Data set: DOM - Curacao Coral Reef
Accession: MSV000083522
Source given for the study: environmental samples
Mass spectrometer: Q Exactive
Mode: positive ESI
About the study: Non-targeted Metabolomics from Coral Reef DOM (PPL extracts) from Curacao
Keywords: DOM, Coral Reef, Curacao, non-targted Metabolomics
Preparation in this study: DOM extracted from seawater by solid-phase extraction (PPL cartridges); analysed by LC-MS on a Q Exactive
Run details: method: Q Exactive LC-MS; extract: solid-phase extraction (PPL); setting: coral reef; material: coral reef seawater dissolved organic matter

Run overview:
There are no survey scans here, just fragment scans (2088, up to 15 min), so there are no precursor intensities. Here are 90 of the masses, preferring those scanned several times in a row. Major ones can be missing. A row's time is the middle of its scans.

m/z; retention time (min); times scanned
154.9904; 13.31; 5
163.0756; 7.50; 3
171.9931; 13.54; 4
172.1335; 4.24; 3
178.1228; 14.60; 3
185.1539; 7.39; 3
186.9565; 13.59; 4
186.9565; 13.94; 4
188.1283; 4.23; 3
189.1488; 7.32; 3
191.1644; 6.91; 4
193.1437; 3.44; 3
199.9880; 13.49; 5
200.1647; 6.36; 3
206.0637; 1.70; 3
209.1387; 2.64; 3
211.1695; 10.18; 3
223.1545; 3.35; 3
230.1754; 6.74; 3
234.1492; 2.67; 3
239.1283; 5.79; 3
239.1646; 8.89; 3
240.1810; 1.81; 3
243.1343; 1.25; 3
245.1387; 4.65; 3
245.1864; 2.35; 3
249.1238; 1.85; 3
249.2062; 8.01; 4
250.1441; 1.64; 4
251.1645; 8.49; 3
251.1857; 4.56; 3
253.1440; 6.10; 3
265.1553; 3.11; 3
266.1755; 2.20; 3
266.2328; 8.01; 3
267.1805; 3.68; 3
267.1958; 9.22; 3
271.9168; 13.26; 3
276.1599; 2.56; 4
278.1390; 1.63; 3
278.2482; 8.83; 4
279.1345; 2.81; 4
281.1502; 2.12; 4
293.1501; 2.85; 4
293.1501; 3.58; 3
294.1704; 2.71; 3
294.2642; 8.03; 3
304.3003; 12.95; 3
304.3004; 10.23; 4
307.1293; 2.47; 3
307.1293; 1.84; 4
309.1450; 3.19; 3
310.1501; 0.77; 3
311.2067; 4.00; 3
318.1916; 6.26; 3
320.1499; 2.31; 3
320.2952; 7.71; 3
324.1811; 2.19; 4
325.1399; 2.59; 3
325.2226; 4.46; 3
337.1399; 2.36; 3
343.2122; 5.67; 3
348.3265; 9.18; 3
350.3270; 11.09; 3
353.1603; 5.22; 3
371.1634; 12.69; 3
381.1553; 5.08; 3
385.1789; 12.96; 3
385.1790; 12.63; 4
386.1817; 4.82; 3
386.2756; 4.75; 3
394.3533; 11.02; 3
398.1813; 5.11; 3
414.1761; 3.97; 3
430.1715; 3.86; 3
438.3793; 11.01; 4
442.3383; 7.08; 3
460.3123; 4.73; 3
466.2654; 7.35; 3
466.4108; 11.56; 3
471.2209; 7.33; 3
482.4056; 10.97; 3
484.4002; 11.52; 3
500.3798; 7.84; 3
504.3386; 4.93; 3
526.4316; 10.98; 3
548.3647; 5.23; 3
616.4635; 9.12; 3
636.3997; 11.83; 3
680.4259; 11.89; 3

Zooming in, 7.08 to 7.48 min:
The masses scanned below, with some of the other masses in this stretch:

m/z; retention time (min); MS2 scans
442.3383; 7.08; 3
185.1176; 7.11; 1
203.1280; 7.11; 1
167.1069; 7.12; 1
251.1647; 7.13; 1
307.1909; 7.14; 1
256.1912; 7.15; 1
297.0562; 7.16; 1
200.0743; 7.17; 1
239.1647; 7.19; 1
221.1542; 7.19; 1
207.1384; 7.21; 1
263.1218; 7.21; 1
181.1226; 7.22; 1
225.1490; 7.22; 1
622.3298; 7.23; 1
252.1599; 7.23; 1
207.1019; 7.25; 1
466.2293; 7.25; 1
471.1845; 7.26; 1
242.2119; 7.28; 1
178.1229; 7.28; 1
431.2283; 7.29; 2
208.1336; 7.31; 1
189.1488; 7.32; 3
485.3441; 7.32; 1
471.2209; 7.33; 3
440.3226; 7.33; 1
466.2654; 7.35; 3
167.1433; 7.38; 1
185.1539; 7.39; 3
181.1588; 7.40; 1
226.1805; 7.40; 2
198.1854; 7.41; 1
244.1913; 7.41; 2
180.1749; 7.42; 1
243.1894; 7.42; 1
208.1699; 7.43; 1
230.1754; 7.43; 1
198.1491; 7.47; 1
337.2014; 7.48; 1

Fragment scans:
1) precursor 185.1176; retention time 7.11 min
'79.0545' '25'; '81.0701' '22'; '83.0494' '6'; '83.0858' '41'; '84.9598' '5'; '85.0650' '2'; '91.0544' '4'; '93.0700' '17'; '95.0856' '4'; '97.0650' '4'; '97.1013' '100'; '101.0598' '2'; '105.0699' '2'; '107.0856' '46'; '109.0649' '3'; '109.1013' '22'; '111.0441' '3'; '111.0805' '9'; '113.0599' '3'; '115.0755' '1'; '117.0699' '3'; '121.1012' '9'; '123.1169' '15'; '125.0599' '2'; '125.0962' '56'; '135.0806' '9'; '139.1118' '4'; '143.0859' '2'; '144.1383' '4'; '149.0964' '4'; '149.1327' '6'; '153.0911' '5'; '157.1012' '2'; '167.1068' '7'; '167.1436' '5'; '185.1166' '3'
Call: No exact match. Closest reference: Brassylic acid, O=C(O)CCCCCCCCCCCC(=O)O ([M+H-H2O]+ 227.1642), shifted by -42.0470 (-C3H6). 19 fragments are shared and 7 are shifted. That gives C10H17O3+. The formula is firmer than the structure.
Assigned peaks:
185.1166 C10H17O3+ precursor
167.1068 C10H15O2+ (loss of H2O)
149.0964 C10H13O+ (loss of 2 H2O)
139.1118 C9H15O+ (loss of CH2O2)
125.0962 C8H13O+ (loss of C2H4O2)
123.1169 C9H15+ (loss of CH2O3)
121.1012 C9H13+ (loss of CH2O2 + H2O)
117.0699 C9H9+
115.0755 C6H11O2+ (loss of C4H6O)
111.0805 C7H11O+ (loss of C3H6O2)
109.1013 C8H13+ (loss of C2H4O3)
107.0856 C8H11+ (loss of C2H6O3)
105.0699 C8H9+
101.0598 C5H9O2+ (loss of C5H8O)
97.1013 C7H13+ (loss of C3H4O3)
97.0650 C6H9O+ (loss of C4H8O2)
95.0856 C7H11+ (loss of C3H6O3)
93.0700 C7H9+ (loss of C3H8O3)
91.0544 C7H7+
85.0650 C5H9O+
83.0858 C6H11+
83.0494 C5H7O+
81.0701 C6H9+
79.0545 C6H7+

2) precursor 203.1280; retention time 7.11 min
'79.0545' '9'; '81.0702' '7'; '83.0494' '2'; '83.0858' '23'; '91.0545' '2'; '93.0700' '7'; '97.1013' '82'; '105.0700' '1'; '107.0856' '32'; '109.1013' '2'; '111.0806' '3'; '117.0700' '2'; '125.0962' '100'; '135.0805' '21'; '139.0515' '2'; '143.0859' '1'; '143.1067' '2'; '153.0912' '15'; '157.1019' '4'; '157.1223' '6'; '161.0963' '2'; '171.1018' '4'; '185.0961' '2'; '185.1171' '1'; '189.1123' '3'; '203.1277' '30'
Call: [M+H]+ of C10H18O4; a weak lead is COC(=O)CCCCCCCC(=O)O or something close to it. (p = 0.52).
Ranked candidates for C10H18O4 [M+H]+:
COC(=O)CCCCCCCC(=O)O 0.48
Sebacic acid, O=C(O)CCCCCCCCC(=O)O 0.09
none of these 0.43
Assigned peaks:
203.1277 C10H19O4+ precursor
157.1223 C9H17O2+ (loss of CH2O2)
153.0912 C9H13O2+
135.0805 C9H11O+
125.0962 C8H13O+ (loss of C2H6O3)
107.0856 C8H11+
97.1013 C7H13+
93.0700 C7H9+
83.0858 C6H11+
81.0702 C6H9+
79.0545 C6H7+

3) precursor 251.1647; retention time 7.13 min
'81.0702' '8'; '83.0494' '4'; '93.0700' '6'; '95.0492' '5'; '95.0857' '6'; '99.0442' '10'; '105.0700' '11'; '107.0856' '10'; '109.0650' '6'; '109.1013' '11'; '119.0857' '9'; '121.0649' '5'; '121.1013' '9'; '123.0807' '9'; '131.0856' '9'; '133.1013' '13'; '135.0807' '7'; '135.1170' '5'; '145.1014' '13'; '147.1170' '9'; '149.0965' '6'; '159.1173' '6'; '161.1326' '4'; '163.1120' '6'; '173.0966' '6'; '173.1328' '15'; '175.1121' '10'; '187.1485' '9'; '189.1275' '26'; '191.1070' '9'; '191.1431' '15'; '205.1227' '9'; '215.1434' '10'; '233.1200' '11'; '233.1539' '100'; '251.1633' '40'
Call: Ion C15H23O3+, likely [M+H]+ of C15H22O3; structure open. (p = 0.95).
Assigned peaks:
251.1633 C15H23O3+ precursor
233.1539 C15H21O2+ (loss of H2O)
215.1434 C15H19O+ (loss of 2 H2O)
205.1227 C13H17O2+ (loss of C2H6O)
191.1431 C13H19O+ (loss of C2H4O2)
191.1070 C12H15O2+ (loss of C3H8O)
189.1275 C13H17O+ (loss of C2H6O2)
187.1485 C14H19+ (loss of CH2O2 + H2O)
175.1121 C12H15O+ (loss of C3H8O2)
173.1328 C13H17+ (loss of C2H6O3)
173.0966 C12H13O+
163.1120 C11H15O+ (loss of C4H8O2)
161.1326 C12H17+ (loss of C3H6O3)
159.1173 C12H15+ (loss of C3H8O3)
149.0965 C10H13O+
147.1170 C11H15+
145.1014 C11H13+
135.1170 C10H15+
135.0807 C9H11O+
133.1013 C10H13+
131.0856 C10H11+
123.0807 C8H11O+
121.1013 C9H13+
121.0649 C8H9O+
119.0857 C9H11+
109.1013 C8H13+
109.0650 C7H9O+
107.0856 C8H11+
105.0700 C8H9+
99.0442 C5H7O2+
95.0857 C7H11+
95.0492 C6H7O+
93.0700 C7H9+
83.0494 C5H7O+
81.0702 C6H9+

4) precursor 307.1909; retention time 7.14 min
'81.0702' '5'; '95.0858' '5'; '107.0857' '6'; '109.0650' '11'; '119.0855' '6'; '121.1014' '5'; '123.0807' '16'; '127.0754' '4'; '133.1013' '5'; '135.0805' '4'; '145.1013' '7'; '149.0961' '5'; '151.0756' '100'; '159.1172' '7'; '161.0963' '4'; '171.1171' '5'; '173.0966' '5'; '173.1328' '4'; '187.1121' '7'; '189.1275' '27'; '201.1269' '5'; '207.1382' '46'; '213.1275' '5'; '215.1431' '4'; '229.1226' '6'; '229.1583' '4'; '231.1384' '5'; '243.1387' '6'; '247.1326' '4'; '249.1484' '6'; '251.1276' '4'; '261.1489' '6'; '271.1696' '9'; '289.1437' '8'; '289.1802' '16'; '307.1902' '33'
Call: Composition C18H27O4+; not identified further. (p = 1.00).
Assigned peaks:
307.1902 C18H27O4+ precursor
289.1802 C18H25O3+ (loss of H2O)
271.1696 C18H23O2+ (loss of 2 H2O)
261.1489 C16H21O3+ (loss of C2H6O)
251.1276 C14H19O4+ (loss of C4H8)
249.1484 C15H21O3+ (loss of C3H6O)
247.1326 C15H19O3+ (loss of C3H8O)
243.1387 C16H19O2+
231.1384 C15H19O2+ (loss of C3H8O2)
229.1583 C16H21O+ (loss of C2H6O3)
229.1226 C15H17O2+
215.1431 C15H19O+ (loss of C3H8O3)
213.1275 C15H17O+
207.1382 C13H19O2+
201.1269 C14H17O+
189.1275 C13H17O+
187.1121 C13H15O+
173.1328 C13H17+
173.0966 C12H13O+
171.1171 C13H15+
161.0963 C11H13O+
159.1172 C12H15+
151.0756 C9H11O2+
149.0961 C10H13O+
145.1013 C11H13+
135.0805 C9H11O+
133.1013 C10H13+
127.0754 C7H11O2+
123.0807 C8H11O+
121.1014 C9H13+
119.0855 C9H11+
109.0650 C7H9O+
107.0857 C8H11+
95.0858 C7H11+
81.0702 C6H9+

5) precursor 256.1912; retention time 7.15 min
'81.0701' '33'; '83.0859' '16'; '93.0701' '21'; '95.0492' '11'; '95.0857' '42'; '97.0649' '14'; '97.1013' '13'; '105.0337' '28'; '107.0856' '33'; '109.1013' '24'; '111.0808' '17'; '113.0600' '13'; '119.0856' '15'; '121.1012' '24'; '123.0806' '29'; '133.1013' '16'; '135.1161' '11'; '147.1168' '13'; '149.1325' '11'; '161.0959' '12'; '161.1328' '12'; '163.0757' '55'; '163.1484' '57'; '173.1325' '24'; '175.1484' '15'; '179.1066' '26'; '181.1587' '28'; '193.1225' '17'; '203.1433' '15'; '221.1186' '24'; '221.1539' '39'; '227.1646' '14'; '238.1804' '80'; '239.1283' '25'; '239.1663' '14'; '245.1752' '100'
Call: Composition C14H26NO3+; not identified further. (p = 1.00).
Assigned peaks:
238.1804 C14H24NO2+ (loss of H2O)
227.1646 C13H23O3+ (loss of CH3N)
221.1539 C14H21O2+ (loss of H2O + NH3)
203.1433 C14H19O+ (loss of 2 H2O + NH3)
193.1225 C12H17O2+
181.1587 C12H21O+ (loss of C2H5NO2)
179.1066 C11H15O2+
175.1484 C13H19+
173.1325 C13H17+
163.1484 C12H19+ (loss of C2H7NO3)
161.1328 C12H17+
161.0959 C11H13O+
149.1325 C11H17+
147.1168 C11H15+
135.1161 C10H15+
133.1013 C10H13+
123.0806 C8H11O+
121.1012 C9H13+
119.0856 C9H11+
113.0600 C6H9O2+
111.0808 C7H11O+
109.1013 C8H13+
107.0856 C8H11+
105.0337 C7H5O+
97.1013 C7H13+
97.0649 C6H9O+
95.0857 C7H11+
95.0492 C6H7O+
93.0701 C7H9+
83.0859 C6H11+
81.0701 C6H9+

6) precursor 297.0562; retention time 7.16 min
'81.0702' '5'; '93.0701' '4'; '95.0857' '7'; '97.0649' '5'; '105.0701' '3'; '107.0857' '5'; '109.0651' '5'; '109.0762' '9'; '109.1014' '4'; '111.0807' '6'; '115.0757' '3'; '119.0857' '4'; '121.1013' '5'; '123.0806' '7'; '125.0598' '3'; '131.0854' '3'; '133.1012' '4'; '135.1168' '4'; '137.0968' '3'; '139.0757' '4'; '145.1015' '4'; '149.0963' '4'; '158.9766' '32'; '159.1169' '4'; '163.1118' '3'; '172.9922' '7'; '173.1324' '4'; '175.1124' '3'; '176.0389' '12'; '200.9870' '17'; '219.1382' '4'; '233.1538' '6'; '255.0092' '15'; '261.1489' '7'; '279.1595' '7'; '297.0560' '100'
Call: imazalil, C=CCOC(Cn1ccnc1)c1ccc(Cl)cc1Cl or a close isomer (C14H14Cl2N2O, [M+H]+). (p = 0.96).
Ranked candidates for C14H14Cl2N2O [M+H]+:
imazalil, C=CCOC(Cn1ccnc1)c1ccc(Cl)cc1Cl 0.46
none of these 0.54
Assigned peaks:
297.0560 C14H15Cl2N2O+ precursor
255.0092 C11H9Cl2N2O+ (loss of C3H6)
200.9870 C9H7Cl2O+ (loss of C5H8N2)
176.0389 C11H9Cl+•
175.1124 C12H15O+
172.9922 C8H7Cl2+
163.1118 C11H15O+
159.1169 C12H15+
158.9766 C7H5Cl2+
149.0963 C10H13O+
145.1015 C11H13+
137.0968 C9H13O+
135.1168 C10H15+
133.1012 C10H13+
131.0854 C10H11+
123.0806 C8H11O+
121.1013 C9H13+
119.0857 C9H11+
111.0807 C7H11O+
109.1014 C8H13+
109.0762 C6H9N2+
109.0651 C7H9O+
107.0857 C8H11+
105.0701 C8H9+
97.0649 C6H9O+
95.0857 C7H11+
93.0701 C7H9+
81.0702 C6H9+

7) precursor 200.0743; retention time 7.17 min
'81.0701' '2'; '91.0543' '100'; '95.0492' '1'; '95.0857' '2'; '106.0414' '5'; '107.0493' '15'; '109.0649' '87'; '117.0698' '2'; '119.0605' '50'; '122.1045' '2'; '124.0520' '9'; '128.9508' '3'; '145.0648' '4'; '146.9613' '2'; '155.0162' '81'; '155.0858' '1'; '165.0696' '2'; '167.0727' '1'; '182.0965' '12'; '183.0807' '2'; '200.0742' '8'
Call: Composition C9H14NO2S+; not identified further. (p = 1.00). Class: Benzene and substituted derivatives.
Assigned peaks:
200.0742 C9H14NO2S+ precursor
155.0162 C7H7O2S+ (loss of C2H7N)
109.0649 C7H9O+ (loss of C2H5NOS)
107.0493 C7H7O+ (loss of C2H7NOS)
91.0543 C7H7+

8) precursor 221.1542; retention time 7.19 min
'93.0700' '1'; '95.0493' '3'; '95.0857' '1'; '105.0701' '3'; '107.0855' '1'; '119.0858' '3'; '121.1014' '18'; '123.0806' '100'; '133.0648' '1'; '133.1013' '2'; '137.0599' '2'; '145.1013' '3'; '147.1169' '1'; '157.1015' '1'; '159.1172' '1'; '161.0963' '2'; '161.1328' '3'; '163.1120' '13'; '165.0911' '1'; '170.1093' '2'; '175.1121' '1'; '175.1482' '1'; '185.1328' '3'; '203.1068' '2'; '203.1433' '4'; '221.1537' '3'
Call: Composition C14H21O2+; not identified further. (p = 1.00).
Assigned peaks:
221.1537 C14H21O2+ precursor
163.1120 C11H15O+ (loss of C3H6O)
123.0806 C8H11O+ (loss of C6H10O)
121.1014 C9H13+

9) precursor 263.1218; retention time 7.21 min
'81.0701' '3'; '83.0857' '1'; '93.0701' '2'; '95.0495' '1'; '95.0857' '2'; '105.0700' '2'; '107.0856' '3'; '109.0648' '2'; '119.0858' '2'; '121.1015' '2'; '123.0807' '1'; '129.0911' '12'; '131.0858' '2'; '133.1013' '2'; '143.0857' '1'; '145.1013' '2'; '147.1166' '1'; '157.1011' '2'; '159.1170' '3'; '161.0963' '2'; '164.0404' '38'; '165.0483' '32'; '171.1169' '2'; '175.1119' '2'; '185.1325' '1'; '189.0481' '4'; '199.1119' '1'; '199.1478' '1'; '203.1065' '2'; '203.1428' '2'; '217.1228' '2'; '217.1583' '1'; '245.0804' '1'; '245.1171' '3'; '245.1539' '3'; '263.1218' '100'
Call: Fragments with one fitting formula: 159.1170 C12H15+, 157.1011 C12H13+, 145.1013 C11H13+, 133.1013 C10H13+, 119.0858 C9H11+, 107.0856 C8H11+, 81.0701 C6H9+.

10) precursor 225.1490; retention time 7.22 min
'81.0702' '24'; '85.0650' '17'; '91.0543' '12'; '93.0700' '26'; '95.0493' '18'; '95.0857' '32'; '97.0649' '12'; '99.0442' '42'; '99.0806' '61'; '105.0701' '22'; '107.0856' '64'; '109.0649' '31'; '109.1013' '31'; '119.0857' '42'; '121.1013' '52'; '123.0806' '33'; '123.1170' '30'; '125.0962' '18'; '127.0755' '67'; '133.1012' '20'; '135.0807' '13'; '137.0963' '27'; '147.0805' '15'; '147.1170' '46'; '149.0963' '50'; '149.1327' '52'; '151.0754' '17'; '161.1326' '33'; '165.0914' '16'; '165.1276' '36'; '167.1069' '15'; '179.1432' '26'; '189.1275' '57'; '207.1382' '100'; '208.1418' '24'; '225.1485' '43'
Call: Ion C13H21O3+, likely [M+H]+ of C13H20O3; structure open. (p = 0.84).
Assigned peaks:
225.1485 C13H21O3+ precursor
207.1382 C13H19O2+ (loss of H2O)
189.1275 C13H17O+ (loss of 2 H2O)
179.1432 C12H19O+ (loss of CH2O2)
167.1069 C10H15O2+ (loss of C3H6O)
165.1276 C11H17O+ (loss of C2H4O2)
165.0914 C10H13O2+ (loss of C3H8O)
161.1326 C12H17+ (loss of CH2O2 + H2O)
151.0754 C9H11O2+ (loss of C4H10O)
149.1327 C11H17+ (loss of C2H4O3)
149.0963 C10H13O+ (loss of C3H8O2)
147.1170 C11H15+ (loss of C2H6O3)
147.0805 C10H11O+
137.0963 C9H13O+ (loss of C4H8O2)
135.0807 C9H11O+ (loss of C4H10O2)
133.1012 C10H13+ (loss of C3H8O3)
127.0755 C7H11O2+ (loss of C6H10O)
125.0962 C8H13O+
123.1170 C9H15+
123.0806 C8H11O+
121.1013 C9H13+
119.0857 C9H11+
109.1013 C8H13+
109.0649 C7H9O+
107.0856 C8H11+
105.0701 C8H9+
99.0806 C6H11O+
99.0442 C5H7O2+
97.0649 C6H9O+
95.0857 C7H11+
95.0493 C6H7O+
93.0700 C7H9+
91.0543 C7H7+
85.0650 C5H9O+
81.0702 C6H9+

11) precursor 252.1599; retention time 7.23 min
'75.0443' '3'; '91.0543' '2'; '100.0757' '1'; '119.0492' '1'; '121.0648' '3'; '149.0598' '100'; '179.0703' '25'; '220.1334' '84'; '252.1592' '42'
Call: Ion C14H22NO3+, likely [M+H]+ of C14H21NO3; structure open. (p = 1.00). Class: Benzene and substituted derivatives.
Ranked candidates for C14H21NO3 [M+H]+:
CCN(CC)C(=O)c1cccc(C(OC)OC)c1 (in silico) 0.14
N,N-diethyl-4-methoxy-3-(methoxymethyl)benzamide, CCN(CC)C(=O)c1ccc(OC)c(COC)c1 0.04
none of these 0.82
Assigned peaks:
252.1592 C14H22NO3+ precursor
220.1334 C13H18NO2+ (loss of CH4O)
179.0703 C10H11O3+ (loss of C4H11N)
149.0598 C9H9O2+

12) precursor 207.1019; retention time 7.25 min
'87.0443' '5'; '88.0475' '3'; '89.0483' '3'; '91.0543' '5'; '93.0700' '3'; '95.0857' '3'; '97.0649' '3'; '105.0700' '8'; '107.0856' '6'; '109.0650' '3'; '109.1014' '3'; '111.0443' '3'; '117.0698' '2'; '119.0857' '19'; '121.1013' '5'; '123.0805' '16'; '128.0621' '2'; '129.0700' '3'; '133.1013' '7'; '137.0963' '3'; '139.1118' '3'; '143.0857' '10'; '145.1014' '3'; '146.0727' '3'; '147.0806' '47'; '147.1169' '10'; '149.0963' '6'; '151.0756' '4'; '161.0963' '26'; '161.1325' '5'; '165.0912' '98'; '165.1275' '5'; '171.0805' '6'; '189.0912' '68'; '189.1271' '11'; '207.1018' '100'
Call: Ion C12H15O3+, likely [M+H]+ of C12H14O3; structure open. (p = 0.97).
Assigned peaks:
207.1018 C12H15O3+ precursor
189.0912 C12H13O2+ (loss of H2O)
171.0805 C12H11O+ (loss of 2 H2O)
165.0912 C10H13O2+ (loss of C2H2O)
161.0963 C11H13O+ (loss of CH2O2)
151.0756 C9H11O2+ (loss of C3H4O)
149.0963 C10H13O+ (loss of C2H2O2)
147.0806 C10H11O+ (loss of C2H4O2)
143.0857 C11H11+ (loss of CH2O2 + H2O)
133.1013 C10H13+ (loss of C2H2O3)
123.0805 C8H11O+ (loss of C4H4O2)
121.1013 C9H13+ (loss of C3H2O3)
119.0857 C9H11+ (loss of C3H4O3)
107.0856 C8H11+
105.0700 C8H9+
91.0543 C7H7+
87.0443 C4H7O2+

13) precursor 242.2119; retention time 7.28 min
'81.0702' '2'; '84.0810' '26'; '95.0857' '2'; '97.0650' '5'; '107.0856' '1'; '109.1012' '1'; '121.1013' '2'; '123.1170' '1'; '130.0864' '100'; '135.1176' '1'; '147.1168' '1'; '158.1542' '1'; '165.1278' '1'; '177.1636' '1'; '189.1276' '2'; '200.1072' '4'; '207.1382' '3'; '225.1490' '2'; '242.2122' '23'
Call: Composition C14H28NO2+; not identified further. (p = 1.00). Class: Carboxylic acids and derivatives.
Assigned peaks:
242.2122 C14H28NO2+ precursor
130.0864 C6H12NO2+
97.0650 C6H9O+
84.0810 C5H10N+

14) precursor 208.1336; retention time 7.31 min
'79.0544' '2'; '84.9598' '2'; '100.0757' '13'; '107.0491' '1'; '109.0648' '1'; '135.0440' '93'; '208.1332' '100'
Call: Composition C12H18NO2+; not identified further. (p = 1.00). Class: Benzene and substituted derivatives.
Assigned peaks:
208.1332 C12H18NO2+ precursor
135.0440 C8H7O2+ (loss of C4H11N)
100.0757 C5H10NO+

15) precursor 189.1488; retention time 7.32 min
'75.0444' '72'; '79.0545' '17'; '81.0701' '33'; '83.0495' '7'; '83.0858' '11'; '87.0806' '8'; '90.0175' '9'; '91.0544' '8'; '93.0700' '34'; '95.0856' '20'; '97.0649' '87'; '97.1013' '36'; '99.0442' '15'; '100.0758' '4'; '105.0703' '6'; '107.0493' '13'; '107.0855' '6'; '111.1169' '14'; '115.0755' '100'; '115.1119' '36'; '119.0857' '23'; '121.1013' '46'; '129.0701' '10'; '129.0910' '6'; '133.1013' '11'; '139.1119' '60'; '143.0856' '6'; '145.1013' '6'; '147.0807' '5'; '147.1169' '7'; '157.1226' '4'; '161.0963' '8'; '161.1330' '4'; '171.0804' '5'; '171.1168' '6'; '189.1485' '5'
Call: Ion C10H21O3+, likely [M+H]+ of C10H20O3; structure open. (p = 0.99).
Ranked candidates for C10H20O3 [M+H]+:
methyl (3r)-3-hydroxynonanoate, CCCCCCC(O)CC(=O)OC 0.15
none of these 0.85
Assigned peaks:
189.1485 C10H21O3+ precursor
139.1119 C9H15O+
129.0910 C7H13O2+ (loss of C3H8O)
121.1013 C9H13+
119.0857 C9H11+
115.1119 C7H15O+ (loss of C3H6O2)
115.0755 C6H11O2+ (loss of C4H10O)
111.1169 C8H15+ (loss of C2H6O3)
107.0855 C8H11+
105.0703 C8H9+
99.0442 C5H7O2+
97.1013 C7H13+ (loss of C3H8O3)
97.0649 C6H9O+
95.0856 C7H11+
93.0700 C7H9+
91.0544 C7H7+
87.0806 C5H11O+
83.0858 C6H11+
83.0495 C5H7O+
81.0701 C6H9+
79.0545 C6H7+
75.0444 C3H7O2+

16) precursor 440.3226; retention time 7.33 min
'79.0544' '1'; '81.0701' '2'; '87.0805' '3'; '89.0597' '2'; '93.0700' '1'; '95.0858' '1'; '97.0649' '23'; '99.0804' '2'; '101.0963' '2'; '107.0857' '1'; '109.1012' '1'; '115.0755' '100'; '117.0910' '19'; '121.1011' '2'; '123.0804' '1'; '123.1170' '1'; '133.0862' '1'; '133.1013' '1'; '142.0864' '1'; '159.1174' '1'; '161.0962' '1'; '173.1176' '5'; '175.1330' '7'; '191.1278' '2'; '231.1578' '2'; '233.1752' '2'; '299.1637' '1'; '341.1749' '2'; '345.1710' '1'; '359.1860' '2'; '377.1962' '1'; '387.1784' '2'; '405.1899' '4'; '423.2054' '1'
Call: Ion C21H46NO8+, likely [M+NH4]+ of C21H42O8; structure open. (p = 0.97). Class: Organooxygen compounds.
Ranked candidates for C21H42O8 [M+NH4]+:
CC(O)COC(C)COC(C)COC(C)COC(C)COC(C)COCC1CO1 (in silico) 0.13
none of these 0.87
Assigned peaks:
175.1330 C9H19O3+
173.1176 C9H17O3+
117.0910 C6H13O2+
115.0755 C6H11O2+
97.0649 C6H9O+

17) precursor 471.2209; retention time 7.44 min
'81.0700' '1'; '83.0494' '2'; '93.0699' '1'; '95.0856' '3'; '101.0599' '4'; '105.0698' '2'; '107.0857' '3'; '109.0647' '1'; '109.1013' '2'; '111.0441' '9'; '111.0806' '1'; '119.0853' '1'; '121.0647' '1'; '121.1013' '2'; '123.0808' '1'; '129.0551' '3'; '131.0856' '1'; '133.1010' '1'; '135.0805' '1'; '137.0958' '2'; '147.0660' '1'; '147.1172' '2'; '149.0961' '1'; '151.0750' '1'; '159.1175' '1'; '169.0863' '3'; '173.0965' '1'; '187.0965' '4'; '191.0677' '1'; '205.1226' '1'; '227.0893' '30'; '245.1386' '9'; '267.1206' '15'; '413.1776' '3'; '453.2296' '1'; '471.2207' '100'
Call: Ion C21H36NaO10+, likely [M+Na]+ of C21H36O10; structure open. (p = 0.94).
Assigned peaks:
471.2207 C21H36NaO10+ precursor
413.1776 C18H30NaO9+ (loss of C3H6O)
267.1206 C12H20NaO5+
245.1386 C12H21O5+
227.0893 C9H16NaO5+
191.0677 C9H12NaO3+
187.0965 C9H15O4+
169.0863 C9H13O3+
149.0961 C10H13O+
147.1172 C11H15+
137.0958 C9H13O+
135.0805 C9H11O+
129.0551 C6H9O3+
123.0808 C8H11O+
121.1013 C9H13+
119.0853 C9H11+
111.0806 C7H11O+
111.0441 C6H7O2+
109.1013 C8H13+
109.0647 C7H9O+
107.0857 C8H11+
105.0698 C8H9+
101.0599 C5H9O2+
95.0856 C7H11+
93.0699 C7H9+
83.0494 C5H7O+
81.0700 C6H9+

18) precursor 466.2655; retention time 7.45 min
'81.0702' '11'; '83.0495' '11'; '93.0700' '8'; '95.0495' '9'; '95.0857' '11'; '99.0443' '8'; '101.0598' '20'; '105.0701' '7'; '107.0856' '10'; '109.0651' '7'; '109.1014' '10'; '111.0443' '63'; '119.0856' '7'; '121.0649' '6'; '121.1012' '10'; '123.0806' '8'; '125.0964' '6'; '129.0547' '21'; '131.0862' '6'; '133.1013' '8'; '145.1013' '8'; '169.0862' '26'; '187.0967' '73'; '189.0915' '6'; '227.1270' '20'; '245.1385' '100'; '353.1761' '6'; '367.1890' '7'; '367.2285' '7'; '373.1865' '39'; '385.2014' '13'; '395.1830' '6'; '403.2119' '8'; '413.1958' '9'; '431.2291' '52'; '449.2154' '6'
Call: Appears at about the same time as scan 17, and the two masses fit one molecule, C21H36O10, as [M+Na]+ there and [M+NH4]+ here. So this ion is probably C21H40NO10+.
Assigned peaks:
431.2291 C21H35O9+ (loss of H2O + NH3)
373.1865 C18H29O8+
245.1385 C12H21O5+
227.1270 C12H19O4+
189.0915 C12H13O2+
187.0967 C9H15O4+
169.0862 C9H13O3+
145.1013 C11H13+
133.1013 C10H13+
131.0862 C10H11+
129.0547 C6H9O3+
125.0964 C8H13O+
123.0806 C8H11O+
121.1012 C9H13+
121.0649 C8H9O+
119.0856 C9H11+
111.0443 C6H7O2+
109.1014 C8H13+
109.0651 C7H9O+
107.0856 C8H11+
105.0701 C8H9+
101.0598 C5H9O2+
99.0443 C5H7O2+
95.0857 C7H11+
95.0495 C6H7O+
93.0700 C7H9+
83.0495 C5H7O+
81.0702 C6H9+

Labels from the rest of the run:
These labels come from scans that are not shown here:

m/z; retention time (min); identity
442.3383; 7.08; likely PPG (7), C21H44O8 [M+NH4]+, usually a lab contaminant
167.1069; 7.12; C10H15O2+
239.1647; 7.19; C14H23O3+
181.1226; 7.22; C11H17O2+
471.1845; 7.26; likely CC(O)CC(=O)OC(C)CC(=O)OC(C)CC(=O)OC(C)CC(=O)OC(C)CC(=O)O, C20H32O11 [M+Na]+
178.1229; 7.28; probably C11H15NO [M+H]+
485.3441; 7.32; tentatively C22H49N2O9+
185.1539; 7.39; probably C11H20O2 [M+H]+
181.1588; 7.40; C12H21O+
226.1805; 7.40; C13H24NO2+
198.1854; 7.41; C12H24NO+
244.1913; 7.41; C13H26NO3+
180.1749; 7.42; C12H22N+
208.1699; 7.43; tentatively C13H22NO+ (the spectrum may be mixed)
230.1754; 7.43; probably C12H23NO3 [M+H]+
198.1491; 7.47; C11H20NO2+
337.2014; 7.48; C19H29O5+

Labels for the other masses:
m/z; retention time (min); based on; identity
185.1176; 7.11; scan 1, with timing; probably [M+H-H2O]+ of the molecule that gives 203.1280 (tentatively COC(=O)CCCCCCCC(=O)O or an isomer)
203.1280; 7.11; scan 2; tentatively COC(=O)CCCCCCCC(=O)O or an isomer, C10H18O4 [M+H]+
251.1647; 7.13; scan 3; probably C15H22O3 [M+H]+
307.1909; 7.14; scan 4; C18H27O4+
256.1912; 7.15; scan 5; C14H26NO3+
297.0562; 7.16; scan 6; imazalil or an isomer, C14H14Cl2N2O [M+H]+
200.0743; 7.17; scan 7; C9H14NO2S+
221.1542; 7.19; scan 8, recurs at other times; C14H21O2+ (perhaps background, or a peak's tail)
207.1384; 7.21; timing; probably [M+H-H2O]+ of the molecule that gives 225.1490 (C13H20O3)
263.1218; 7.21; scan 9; no label
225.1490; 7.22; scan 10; probably C13H20O3 [M+H]+
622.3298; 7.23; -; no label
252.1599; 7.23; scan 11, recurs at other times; probably C14H21NO3 [M+H]+ (perhaps background, or a peak's tail)
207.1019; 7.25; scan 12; probably C12H14O3 [M+H]+
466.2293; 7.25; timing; probably [M+NH4]+ of the molecule that gives 471.1845 (C20H32O11)
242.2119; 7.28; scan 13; C14H28NO2+
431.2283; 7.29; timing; probably [M+H-H2O]+ of the molecule that gives 466.2654 (C21H36O10)
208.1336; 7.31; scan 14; C12H18NO2+
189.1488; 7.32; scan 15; probably C10H20O3 [M+H]+
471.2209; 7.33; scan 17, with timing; probably [M+Na]+ of the molecule that gives 466.2654 (C21H36O10)
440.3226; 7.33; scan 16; probably C21H42O8 [M+NH4]+
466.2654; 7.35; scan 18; probably C21H36O10 [M+NH4]+
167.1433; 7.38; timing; probably [M+H-H2O]+ of the molecule that gives 185.1539 (C11H20O2)
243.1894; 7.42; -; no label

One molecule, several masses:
- At 7.11 min, 2 masses probably come from one molecule, tentatively COC(=O)CCCCCCCC(=O)O or an isomer (C10H18O4): 203.1280 [M+H]+ and 185.1176 [M+H-H2O]+.
- At 7.22 min, 2 masses probably come from one molecule, C13H20O3: 225.1490 [M+H]+ and 207.1384 [M+H-H2O]+.
- At 7.26 min, 2 masses probably come from one molecule, likely CC(O)CC(=O)OC(C)CC(=O)OC(C)CC(=O)OC(C)CC(=O)OC(C)CC(=O)O (C20H32O11): 471.1845 [M+Na]+ and 466.2293 [M+NH4]+.
- At 7.35 min, 3 masses probably come from one molecule, C21H36O10: 466.2654 [M+NH4]+, 471.2209 [M+Na]+ and 431.2283 [M+H-H2O]+.
- At 7.39 min, 2 masses probably come from one molecule, C11H20O2: 185.1539 [M+H]+ and 167.1433 [M+H-H2O]+.